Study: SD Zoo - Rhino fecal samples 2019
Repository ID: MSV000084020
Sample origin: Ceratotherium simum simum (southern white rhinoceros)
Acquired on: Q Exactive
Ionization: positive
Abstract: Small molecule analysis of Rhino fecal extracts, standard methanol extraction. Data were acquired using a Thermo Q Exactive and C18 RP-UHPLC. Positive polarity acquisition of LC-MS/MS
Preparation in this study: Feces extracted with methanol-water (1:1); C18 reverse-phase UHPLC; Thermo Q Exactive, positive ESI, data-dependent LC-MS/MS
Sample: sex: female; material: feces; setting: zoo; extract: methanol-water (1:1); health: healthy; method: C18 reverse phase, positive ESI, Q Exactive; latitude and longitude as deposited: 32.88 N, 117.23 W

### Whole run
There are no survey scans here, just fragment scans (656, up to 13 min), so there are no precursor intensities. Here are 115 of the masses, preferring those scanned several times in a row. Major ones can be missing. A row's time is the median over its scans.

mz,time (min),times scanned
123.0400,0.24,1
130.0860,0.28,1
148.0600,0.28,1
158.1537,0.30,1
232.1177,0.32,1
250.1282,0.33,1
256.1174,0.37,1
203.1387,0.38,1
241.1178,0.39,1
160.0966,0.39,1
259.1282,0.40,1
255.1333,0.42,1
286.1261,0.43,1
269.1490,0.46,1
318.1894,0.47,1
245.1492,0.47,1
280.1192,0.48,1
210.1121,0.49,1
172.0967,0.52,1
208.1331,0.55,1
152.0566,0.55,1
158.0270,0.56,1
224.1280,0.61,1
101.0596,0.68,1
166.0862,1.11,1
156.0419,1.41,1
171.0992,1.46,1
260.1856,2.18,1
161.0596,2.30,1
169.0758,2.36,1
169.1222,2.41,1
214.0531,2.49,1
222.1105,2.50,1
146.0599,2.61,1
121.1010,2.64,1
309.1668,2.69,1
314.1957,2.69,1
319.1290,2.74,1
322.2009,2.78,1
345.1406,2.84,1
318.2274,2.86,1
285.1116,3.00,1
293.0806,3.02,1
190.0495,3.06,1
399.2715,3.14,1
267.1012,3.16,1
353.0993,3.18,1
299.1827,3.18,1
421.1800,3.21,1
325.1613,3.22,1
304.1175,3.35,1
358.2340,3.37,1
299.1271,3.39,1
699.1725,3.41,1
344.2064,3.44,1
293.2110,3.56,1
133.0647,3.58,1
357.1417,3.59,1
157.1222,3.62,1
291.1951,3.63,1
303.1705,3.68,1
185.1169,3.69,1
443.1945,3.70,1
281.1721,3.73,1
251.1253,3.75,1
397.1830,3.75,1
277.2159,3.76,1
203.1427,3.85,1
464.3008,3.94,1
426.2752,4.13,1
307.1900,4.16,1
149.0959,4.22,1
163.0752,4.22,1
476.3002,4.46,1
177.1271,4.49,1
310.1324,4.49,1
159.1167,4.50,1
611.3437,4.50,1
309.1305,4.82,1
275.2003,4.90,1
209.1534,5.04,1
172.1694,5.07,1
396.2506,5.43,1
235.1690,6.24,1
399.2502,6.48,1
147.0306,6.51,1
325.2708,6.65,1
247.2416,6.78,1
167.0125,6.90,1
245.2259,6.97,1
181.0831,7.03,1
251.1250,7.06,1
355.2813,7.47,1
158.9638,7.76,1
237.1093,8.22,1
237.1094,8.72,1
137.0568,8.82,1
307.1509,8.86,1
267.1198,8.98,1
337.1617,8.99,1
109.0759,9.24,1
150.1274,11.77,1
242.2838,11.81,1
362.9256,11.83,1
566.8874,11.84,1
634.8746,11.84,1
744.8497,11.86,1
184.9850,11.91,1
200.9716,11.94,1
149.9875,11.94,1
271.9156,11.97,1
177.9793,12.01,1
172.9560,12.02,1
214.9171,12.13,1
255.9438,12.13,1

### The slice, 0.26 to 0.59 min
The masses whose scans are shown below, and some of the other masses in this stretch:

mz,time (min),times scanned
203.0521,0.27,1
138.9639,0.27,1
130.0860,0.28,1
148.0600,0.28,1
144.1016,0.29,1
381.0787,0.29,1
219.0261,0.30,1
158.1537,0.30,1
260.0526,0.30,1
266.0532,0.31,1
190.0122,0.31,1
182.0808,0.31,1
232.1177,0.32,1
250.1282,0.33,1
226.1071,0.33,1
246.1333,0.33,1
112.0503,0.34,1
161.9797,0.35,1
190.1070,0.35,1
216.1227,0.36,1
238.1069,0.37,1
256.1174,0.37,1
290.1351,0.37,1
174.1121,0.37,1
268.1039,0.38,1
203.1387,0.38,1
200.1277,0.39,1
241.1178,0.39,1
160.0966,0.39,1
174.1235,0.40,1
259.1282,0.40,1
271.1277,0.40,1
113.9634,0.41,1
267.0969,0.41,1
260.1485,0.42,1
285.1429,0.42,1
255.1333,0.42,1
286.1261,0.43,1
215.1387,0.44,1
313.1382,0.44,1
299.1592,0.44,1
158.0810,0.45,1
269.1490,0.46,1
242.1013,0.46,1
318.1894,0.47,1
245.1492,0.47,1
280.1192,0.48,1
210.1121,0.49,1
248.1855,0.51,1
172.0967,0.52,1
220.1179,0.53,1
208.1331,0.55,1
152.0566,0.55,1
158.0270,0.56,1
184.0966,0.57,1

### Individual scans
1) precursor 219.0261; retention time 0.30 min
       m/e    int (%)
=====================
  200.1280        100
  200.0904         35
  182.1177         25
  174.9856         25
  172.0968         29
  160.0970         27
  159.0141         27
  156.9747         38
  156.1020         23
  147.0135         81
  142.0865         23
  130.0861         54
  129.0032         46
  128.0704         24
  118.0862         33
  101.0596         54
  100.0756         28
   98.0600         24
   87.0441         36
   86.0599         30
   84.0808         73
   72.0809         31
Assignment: By mass alone: 86.0599 C4H8NO+.

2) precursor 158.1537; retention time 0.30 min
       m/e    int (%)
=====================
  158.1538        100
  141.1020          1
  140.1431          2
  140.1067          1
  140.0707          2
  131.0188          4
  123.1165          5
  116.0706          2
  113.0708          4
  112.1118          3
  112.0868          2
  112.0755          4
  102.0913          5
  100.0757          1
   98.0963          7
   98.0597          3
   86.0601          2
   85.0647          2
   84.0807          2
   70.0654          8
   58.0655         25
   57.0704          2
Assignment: [M+H]+ of C9H19NO; best candidate, uncertain: 2,2,6,6-Tetramethyl-4-piperidinol, CC1(C)CC(O)CC(C)(C)N1.
Annotated peaks:
  57.0704 C4H9+
  58.0655 C3H8N+
  70.0654 C4H8N+
  84.0807 C5H10N+
  85.0647 C5H9O+
  86.0601 C4H8NO+
  98.0963 C6H12N+
  100.0757 C5H10NO+
  102.0913 C5H12NO+
  112.1118 C7H14N+
  123.1165 C9H15+
  140.1431 C9H18N+
  158.1538 precursor
Possible structures for C9H19NO [M+H]+ (probability):
  2,2,6,6-Tetramethyl-4-piperidinol, CC1(C)CC(O)CC(C)(C)N1 0.65
  none of these 0.35

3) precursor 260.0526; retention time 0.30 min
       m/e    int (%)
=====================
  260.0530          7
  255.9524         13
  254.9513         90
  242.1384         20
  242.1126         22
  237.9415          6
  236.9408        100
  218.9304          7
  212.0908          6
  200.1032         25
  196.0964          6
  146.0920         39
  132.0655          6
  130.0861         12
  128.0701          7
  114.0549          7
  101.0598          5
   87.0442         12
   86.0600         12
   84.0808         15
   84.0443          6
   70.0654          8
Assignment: Best ion formula, uncertain: C6H15NO8P+. The call may need more than this one scan. Some main peaks are unassigned, so the spectrum may be mixed.

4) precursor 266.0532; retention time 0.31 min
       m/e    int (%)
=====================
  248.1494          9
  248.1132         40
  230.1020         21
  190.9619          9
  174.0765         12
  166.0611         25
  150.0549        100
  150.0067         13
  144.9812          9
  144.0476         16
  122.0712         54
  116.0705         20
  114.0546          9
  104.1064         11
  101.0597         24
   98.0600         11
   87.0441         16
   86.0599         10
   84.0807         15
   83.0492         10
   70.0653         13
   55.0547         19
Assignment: [M+K]+ of C9H13N3O4; best candidate, uncertain: Deoxycytidine, N=c1ccn(C2CC(O)C(CO)O2)c(O)n1. A better scan would help confirm this.
Annotated peaks:
  55.0547 C4H7+
  70.0653 C4H8N+
  83.0492 C5H7O+
  84.0807 C5H10N+
  86.0599 C4H8NO+
  87.0441 C4H7O2+
  98.0600 C5H8NO+
  101.0597 C5H9O2+
  114.0546 C5H8NO2+
  116.0705 C5H10NO2+
  122.0712 C6H8N3+
  150.0067 C4H5KN3O+
  150.0549 C8H8NO2+
  166.0611 C7H8N3O2+
  174.0765 C7H12NO4+
Possible structures for C9H13N3O4 [M+K]+ (probability):
  Deoxycytidine, N=c1ccn(C2CC(O)C(CO)O2)c(O)n1 0.55
  none of these 0.45

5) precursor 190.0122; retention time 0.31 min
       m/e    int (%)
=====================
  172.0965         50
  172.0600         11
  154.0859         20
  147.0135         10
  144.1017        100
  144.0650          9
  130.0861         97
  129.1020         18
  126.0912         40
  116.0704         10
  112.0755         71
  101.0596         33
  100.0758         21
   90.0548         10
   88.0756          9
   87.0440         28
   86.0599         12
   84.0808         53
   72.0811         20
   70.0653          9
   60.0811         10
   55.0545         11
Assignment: Unknown.

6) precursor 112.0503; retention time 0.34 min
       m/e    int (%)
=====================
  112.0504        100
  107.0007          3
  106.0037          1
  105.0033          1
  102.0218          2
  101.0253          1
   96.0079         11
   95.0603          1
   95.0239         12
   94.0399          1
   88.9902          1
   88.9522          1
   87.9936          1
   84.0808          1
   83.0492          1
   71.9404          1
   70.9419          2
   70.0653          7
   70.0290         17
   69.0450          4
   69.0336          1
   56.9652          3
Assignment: C4H6N3O+; most likely C4H5N3O as [M+H]+. No structure assigned. A better scan would help confirm this.
Annotated peaks:
  69.0450 C3H5N2+
  70.0290 C3H4NO+
  94.0399 C4H4N3+
  95.0239 C4H3N2O+
  112.0504 precursor
Possible structures for C4H5N3O [M+H]+ (probability):
  Cytosine, N=c1ccnc(O)[nH]1 0.34
  Isocytosine, Nc1nc(=O)cc[nH]1 0.12
  1,3-dihydro-1,3,5-triazepin-2-one, O=C1NC=CN=CN1 0.04
  none of these 0.50

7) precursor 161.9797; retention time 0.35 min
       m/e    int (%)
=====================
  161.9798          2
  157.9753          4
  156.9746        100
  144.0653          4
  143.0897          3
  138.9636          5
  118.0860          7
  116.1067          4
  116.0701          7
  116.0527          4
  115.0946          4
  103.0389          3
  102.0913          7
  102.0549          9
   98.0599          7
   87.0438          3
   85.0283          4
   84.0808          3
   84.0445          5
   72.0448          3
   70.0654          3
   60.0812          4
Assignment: Unassigned.

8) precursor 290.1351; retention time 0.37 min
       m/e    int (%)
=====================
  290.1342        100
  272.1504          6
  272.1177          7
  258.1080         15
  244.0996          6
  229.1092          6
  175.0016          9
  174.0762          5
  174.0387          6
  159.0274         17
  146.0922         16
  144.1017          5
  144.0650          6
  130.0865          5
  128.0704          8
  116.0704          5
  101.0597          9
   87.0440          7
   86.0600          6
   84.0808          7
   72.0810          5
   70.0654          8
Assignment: Losses from the precursor: CH4O to 258.1080. By mass alone: 174.0762 C7H12NO4+, 146.0922 C5H12N3O2+, 144.1017 C7H14NO2+, 144.0650 C6H10NO3+, 130.0865 C6H12NO2+, 128.0704 C6H10NO2+, 116.0704 C5H10NO2+, 101.0597 C5H9O2+, 87.0440 C4H7O2+, 86.0600 C4H8NO+, 84.0808 C5H10N+, 72.0810 C4H10N+, 70.0654 C4H8N+. Possible markers: 84.0808 (lysine or pipecolate immonium), 70.0654 (proline immonium).

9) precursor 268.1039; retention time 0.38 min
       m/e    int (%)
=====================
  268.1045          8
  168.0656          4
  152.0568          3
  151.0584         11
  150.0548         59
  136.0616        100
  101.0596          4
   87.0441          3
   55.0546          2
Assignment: Likely Adenosine, Nc1ncnc2c1ncn2C1OC(CO)C(O)C1O (C10H13N5O4, [M+H]+).
Annotated peaks:
  136.0616 C5H6N5+ protonated adenine
  150.0548 C8H8NO2+
  168.0656 C8H10NO3+
  268.1045 precursor
Possible structures for C10H13N5O4 [M+H]+ (probability):
  Adenosine, Nc1ncnc2c1ncn2C1OC(CO)C(O)C1O 0.76
  none of these 0.24

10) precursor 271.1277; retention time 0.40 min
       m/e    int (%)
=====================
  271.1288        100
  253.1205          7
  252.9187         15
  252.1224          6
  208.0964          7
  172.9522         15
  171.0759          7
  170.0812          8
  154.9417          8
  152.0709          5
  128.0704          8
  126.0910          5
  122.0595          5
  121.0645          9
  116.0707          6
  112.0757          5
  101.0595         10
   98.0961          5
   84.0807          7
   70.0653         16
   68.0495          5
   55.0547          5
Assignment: Best ion formula, uncertain: C12H19N2O5+. A better scan would help confirm this.
Annotated peaks:
  55.0547 C4H7+
  68.0495 C4H6N+
  70.0653 C4H8N+
  84.0807 C5H10N+
  98.0961 C6H12N+
  101.0595 C5H9O2+
  112.0757 C6H10NO+
  116.0707 C5H10NO2+
  121.0645 C8H9O+
  122.0595 C7H8NO+
  126.0910 C7H12NO+
  128.0704 C6H10NO2+
  152.0709 C8H10NO2+
  170.0812 C8H12NO3+
  171.0759 C7H11N2O3+
  208.0964 C11H14NO3+
  271.1288 precursor

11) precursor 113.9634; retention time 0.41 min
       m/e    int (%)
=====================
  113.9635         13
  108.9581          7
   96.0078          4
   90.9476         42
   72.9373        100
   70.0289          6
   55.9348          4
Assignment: Probably not a sample metabolite as such: iron adduct ion, FeC2H4NO+.

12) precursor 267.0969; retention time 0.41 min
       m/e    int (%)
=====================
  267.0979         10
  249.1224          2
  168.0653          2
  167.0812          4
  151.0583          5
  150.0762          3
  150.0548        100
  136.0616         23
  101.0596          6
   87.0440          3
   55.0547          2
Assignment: Formula candidates: C12H15N2O5+, score 0.76. If right, neutral C12H14N2O5, [M+H]+. If C12H15N2O5+: assigned ions: 167.0812 C8H11N2O2+, 150.0548 C8H8NO2+, 101.0596 C5H9O2+.

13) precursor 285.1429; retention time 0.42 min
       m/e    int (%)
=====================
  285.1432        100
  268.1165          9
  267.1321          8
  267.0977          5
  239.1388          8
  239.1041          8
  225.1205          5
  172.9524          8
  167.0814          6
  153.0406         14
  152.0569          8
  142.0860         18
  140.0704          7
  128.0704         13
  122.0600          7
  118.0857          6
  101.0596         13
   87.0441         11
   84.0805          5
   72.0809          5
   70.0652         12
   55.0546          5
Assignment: Best ion formula, uncertain: C13H21N2O5+.
Annotated peaks:
  55.0546 C4H7+
  70.0652 C4H8N+
  72.0809 C4H10N+
  84.0805 C5H10N+
  87.0441 C4H7O2+
  101.0596 C5H9O2+
  118.0857 C5H12NO2+
  122.0600 C7H8NO+
  128.0704 C6H10NO2+
  140.0704 C7H10NO2+
  142.0860 C7H12NO2+
  167.0814 C8H11N2O2+
  239.1388 C12H19N2O3+
  285.1432 precursor

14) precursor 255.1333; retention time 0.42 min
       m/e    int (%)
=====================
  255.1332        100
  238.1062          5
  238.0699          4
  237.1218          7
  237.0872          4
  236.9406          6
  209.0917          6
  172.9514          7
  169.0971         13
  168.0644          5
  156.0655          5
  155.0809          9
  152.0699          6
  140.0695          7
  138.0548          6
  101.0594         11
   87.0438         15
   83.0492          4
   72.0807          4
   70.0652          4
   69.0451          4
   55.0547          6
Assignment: Ion formula C12H19N2O4+; adduct and structure open. A better scan would help confirm this.
Annotated peaks:
  55.0547 C4H7+
  69.0451 C3H5N2+
  70.0652 C4H8N+
  72.0807 C4H10N+
  83.0492 C5H7O+
  87.0438 C4H7O2+
  101.0594 C5H9O2+
  138.0548 C7H8NO2+
  152.0699 C8H10NO2+
  155.0809 C7H11N2O2+
  156.0655 C7H10NO3+
  169.0971 C8H13N2O2+
  209.0917 C10H13N2O3+
  255.1332 precursor

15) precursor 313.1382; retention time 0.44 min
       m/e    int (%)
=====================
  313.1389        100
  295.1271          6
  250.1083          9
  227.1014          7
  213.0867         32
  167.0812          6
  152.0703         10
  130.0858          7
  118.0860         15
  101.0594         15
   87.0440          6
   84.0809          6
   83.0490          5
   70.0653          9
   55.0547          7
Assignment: Best ion formula, uncertain: C14H21N2O6+. A better scan would help confirm this.
Annotated peaks:
  55.0547 C4H7+
  70.0653 C4H8N+
  83.0490 C5H7O+
  84.0809 C5H10N+
  87.0440 C4H7O2+
  101.0594 C5H9O2+
  118.0860 C5H12NO2+
  130.0858 C6H12NO2+
  152.0703 C8H10NO2+
  167.0812 C8H11N2O2+
  213.0867 C9H13N2O4+
  313.1389 precursor
Possible structures for C14H20N2O6 [M+H]+ (probability):
  CC(C)(C)OC(=O)N1CCCC1C(=O)ON1C(=O)CCC1=O 0.12
  none of these 0.88

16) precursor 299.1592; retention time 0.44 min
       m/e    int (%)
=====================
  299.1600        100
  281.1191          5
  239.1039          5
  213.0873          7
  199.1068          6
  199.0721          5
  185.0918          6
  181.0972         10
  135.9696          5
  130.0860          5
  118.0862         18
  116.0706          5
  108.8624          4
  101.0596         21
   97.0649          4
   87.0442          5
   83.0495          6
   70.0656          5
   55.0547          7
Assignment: Best ion formula, uncertain: C14H23N2O5+. A better scan would help confirm this.
Annotated peaks:
  55.0547 C4H7+
  70.0656 C4H8N+
  83.0495 C5H7O+
  87.0442 C4H7O2+
  97.0649 C6H9O+
  101.0596 C5H9O2+
  116.0706 C5H10NO2+
  118.0862 C5H12NO2+
  130.0860 C6H12NO2+
  181.0972 C9H13N2O2+
  185.0918 C8H13N2O3+
  199.0721 C8H11N2O4+
  199.1068 C9H15N2O3+
  213.0873 C9H13N2O4+
  299.1600 precursor

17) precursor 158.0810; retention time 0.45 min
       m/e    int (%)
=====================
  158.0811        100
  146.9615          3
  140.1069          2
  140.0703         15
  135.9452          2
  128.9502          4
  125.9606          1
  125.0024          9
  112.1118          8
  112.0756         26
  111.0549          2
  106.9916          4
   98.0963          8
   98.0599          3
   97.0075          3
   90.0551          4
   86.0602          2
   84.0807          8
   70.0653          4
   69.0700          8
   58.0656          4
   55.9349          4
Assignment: C7H12NO3+; most likely C7H11NO3 as [M+H]+. No structure assigned.
Annotated peaks:
  58.0656 C3H8N+
  69.0700 C5H9+
  70.0653 C4H8N+
  84.0807 C5H10N+
  86.0602 C4H8NO+
  90.0551 C3H8NO2+
  98.0599 C5H8NO+
  112.0756 C6H10NO+
  140.0703 C7H10NO2+
  158.0811 precursor

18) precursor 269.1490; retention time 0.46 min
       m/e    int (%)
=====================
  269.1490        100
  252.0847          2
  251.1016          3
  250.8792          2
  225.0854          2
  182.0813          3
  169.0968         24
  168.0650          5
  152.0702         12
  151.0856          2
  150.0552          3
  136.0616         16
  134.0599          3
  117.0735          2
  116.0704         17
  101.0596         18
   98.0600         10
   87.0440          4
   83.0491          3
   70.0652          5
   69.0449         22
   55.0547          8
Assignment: Best ion formula, uncertain: C13H21N2O4+. A better scan would help confirm this.
Annotated peaks:
  55.0547 C4H7+
  69.0449 C3H5N2+
  70.0652 C4H8N+
  83.0491 C5H7O+
  87.0440 C4H7O2+
  98.0600 C5H8NO+
  101.0596 C5H9O2+
  116.0704 C5H10NO2+
  134.0599 C8H8NO+
  150.0552 C8H8NO2+
  151.0856 C8H11N2O+
  152.0702 C8H10NO2+
  168.0650 C8H10NO3+
  169.0968 C8H13N2O2+
  182.0813 C9H12NO3+
  269.1490 precursor

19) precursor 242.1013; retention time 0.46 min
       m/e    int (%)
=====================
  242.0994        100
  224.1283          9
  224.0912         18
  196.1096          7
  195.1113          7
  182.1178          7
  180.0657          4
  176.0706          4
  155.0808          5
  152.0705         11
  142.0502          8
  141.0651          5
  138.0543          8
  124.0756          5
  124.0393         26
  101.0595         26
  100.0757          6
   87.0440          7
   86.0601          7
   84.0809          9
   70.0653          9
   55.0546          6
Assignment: Losses from the precursor: H2O to 224.0912. By mass alone: 152.0705 C8H10NO2+, 142.0502 C6H8NO3+, 124.0756 C7H10NO+, 124.0393 C6H6NO2+, 101.0595 C5H9O2+, 100.0757 C5H10NO+, 87.0440 C4H7O2+, 86.0601 C4H8NO+, 84.0809 C5H10N+, 70.0653 C4H8N+, 55.0546 C4H7+. Possible markers: 84.0809 (lysine or pipecolate immonium), 70.0653 (proline immonium).

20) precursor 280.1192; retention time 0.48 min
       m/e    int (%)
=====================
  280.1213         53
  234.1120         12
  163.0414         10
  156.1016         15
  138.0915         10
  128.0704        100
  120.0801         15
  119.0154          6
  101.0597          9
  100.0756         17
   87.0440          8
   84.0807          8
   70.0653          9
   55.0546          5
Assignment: By mass alone: 156.1016 C8H14NO2+, 138.0915 C8H12NO+, 128.0704 C6H10NO2+, 101.0597 C5H9O2+, 100.0756 C5H10NO+, 87.0440 C4H7O2+, 84.0807 C5H10N+, 70.0653 C4H8N+, 55.0546 C4H7+.

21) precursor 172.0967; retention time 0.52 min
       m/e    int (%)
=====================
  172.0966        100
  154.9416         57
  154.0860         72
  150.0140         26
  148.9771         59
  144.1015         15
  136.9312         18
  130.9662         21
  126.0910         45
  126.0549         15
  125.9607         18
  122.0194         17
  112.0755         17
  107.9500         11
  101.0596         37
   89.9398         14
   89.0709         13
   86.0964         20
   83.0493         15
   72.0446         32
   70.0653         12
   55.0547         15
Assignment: C8H14NO3+; most likely C8H13NO3 as [M+H]+. No structure assigned.
Annotated peaks:
  55.0547 C4H7+
  70.0653 C4H8N+
  72.0446 C3H6NO+
  83.0493 C5H7O+
  86.0964 C5H12N+
  101.0596 C5H9O2+
  112.0755 C6H10NO+
  126.0549 C6H8NO2+
  126.0910 C7H12NO+
  144.1015 C7H14NO2+
  154.0860 C8H12NO2+
  172.0966 precursor

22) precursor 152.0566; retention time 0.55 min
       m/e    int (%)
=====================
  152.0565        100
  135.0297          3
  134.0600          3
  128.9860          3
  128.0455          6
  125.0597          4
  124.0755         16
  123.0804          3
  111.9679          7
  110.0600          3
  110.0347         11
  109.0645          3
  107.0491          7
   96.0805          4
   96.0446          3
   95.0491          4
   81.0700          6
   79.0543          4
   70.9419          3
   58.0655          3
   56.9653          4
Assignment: Ion formula C5H6N5O+; adduct and structure open.

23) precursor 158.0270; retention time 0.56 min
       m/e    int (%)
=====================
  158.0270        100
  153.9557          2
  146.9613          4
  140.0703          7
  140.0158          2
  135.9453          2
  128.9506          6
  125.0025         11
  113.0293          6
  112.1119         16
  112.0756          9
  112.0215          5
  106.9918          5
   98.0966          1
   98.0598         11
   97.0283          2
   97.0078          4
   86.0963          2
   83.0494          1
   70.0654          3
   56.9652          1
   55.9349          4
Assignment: Best ion formula, uncertain: C6H8NO2S+. The call may need more than this one scan.

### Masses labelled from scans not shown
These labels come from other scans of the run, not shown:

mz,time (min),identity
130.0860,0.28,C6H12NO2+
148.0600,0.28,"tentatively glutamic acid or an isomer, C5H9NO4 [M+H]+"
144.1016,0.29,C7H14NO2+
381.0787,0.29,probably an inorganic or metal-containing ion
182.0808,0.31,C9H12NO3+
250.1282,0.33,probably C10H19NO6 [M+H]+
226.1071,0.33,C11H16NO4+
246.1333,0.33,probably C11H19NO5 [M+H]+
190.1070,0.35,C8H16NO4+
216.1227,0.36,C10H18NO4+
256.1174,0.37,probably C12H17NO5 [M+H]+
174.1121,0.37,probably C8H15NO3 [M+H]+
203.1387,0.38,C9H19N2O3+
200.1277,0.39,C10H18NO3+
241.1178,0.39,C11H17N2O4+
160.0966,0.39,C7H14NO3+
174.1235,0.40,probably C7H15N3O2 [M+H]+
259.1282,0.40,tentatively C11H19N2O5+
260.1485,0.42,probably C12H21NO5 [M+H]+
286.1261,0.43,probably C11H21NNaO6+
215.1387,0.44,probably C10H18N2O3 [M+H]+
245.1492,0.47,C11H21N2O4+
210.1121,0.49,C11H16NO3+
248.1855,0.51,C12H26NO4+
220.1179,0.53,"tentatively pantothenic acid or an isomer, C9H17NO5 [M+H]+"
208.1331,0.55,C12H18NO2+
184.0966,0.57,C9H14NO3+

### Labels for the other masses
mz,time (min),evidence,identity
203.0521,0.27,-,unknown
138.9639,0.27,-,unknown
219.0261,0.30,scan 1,unknown
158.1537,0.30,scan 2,"tentatively 2,2,6,6-Tetramethyl-4-piperidinol, C9H19NO [M+H]+, usually a lab contaminant"
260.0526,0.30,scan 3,tentatively C6H15NO8P+ (the spectrum may be mixed)
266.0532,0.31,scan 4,"tentatively Deoxycytidine, C9H13N3O4 [M+K]+"
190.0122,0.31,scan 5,unknown
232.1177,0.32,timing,probably [M+H-H2O]+ of the molecule that gives 250.1282 (C10H19NO6)
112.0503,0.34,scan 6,probably C4H5N3O [M+H]+
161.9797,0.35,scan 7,unknown
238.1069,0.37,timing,probably [M+H-H2O]+ of the molecule that gives 256.1174 (C12H17NO5)
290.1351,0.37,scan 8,unknown
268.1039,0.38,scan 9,"likely Adenosine, C10H13N5O4 [M+H]+"
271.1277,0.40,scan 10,tentatively C12H19N2O5+
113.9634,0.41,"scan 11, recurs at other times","probably an iron adduct ion (perhaps background, or a peak's tail)"
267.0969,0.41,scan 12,unknown
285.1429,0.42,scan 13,tentatively C13H21N2O5+
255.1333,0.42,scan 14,probably C12H19N2O4+
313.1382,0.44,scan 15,tentatively C14H21N2O6+
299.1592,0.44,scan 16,tentatively C14H23N2O5+
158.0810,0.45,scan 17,probably C7H11NO3 [M+H]+
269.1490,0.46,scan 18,tentatively C13H21N2O4+
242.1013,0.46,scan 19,unknown
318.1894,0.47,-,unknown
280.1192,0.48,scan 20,unknown
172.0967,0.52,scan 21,probably C8H13NO3 [M+H]+
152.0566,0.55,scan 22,probably C5H6N5O+
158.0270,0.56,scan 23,tentatively C6H8NO2S+

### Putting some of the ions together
- At 0.33 min, 2 masses probably come from one molecule, C10H19NO6: 250.1282 [M+H]+ and 232.1177 [M+H-H2O]+.
- At 0.37 min, 2 masses probably come from one molecule, C12H17NO5: 256.1174 [M+H]+ and 238.1069 [M+H-H2O]+.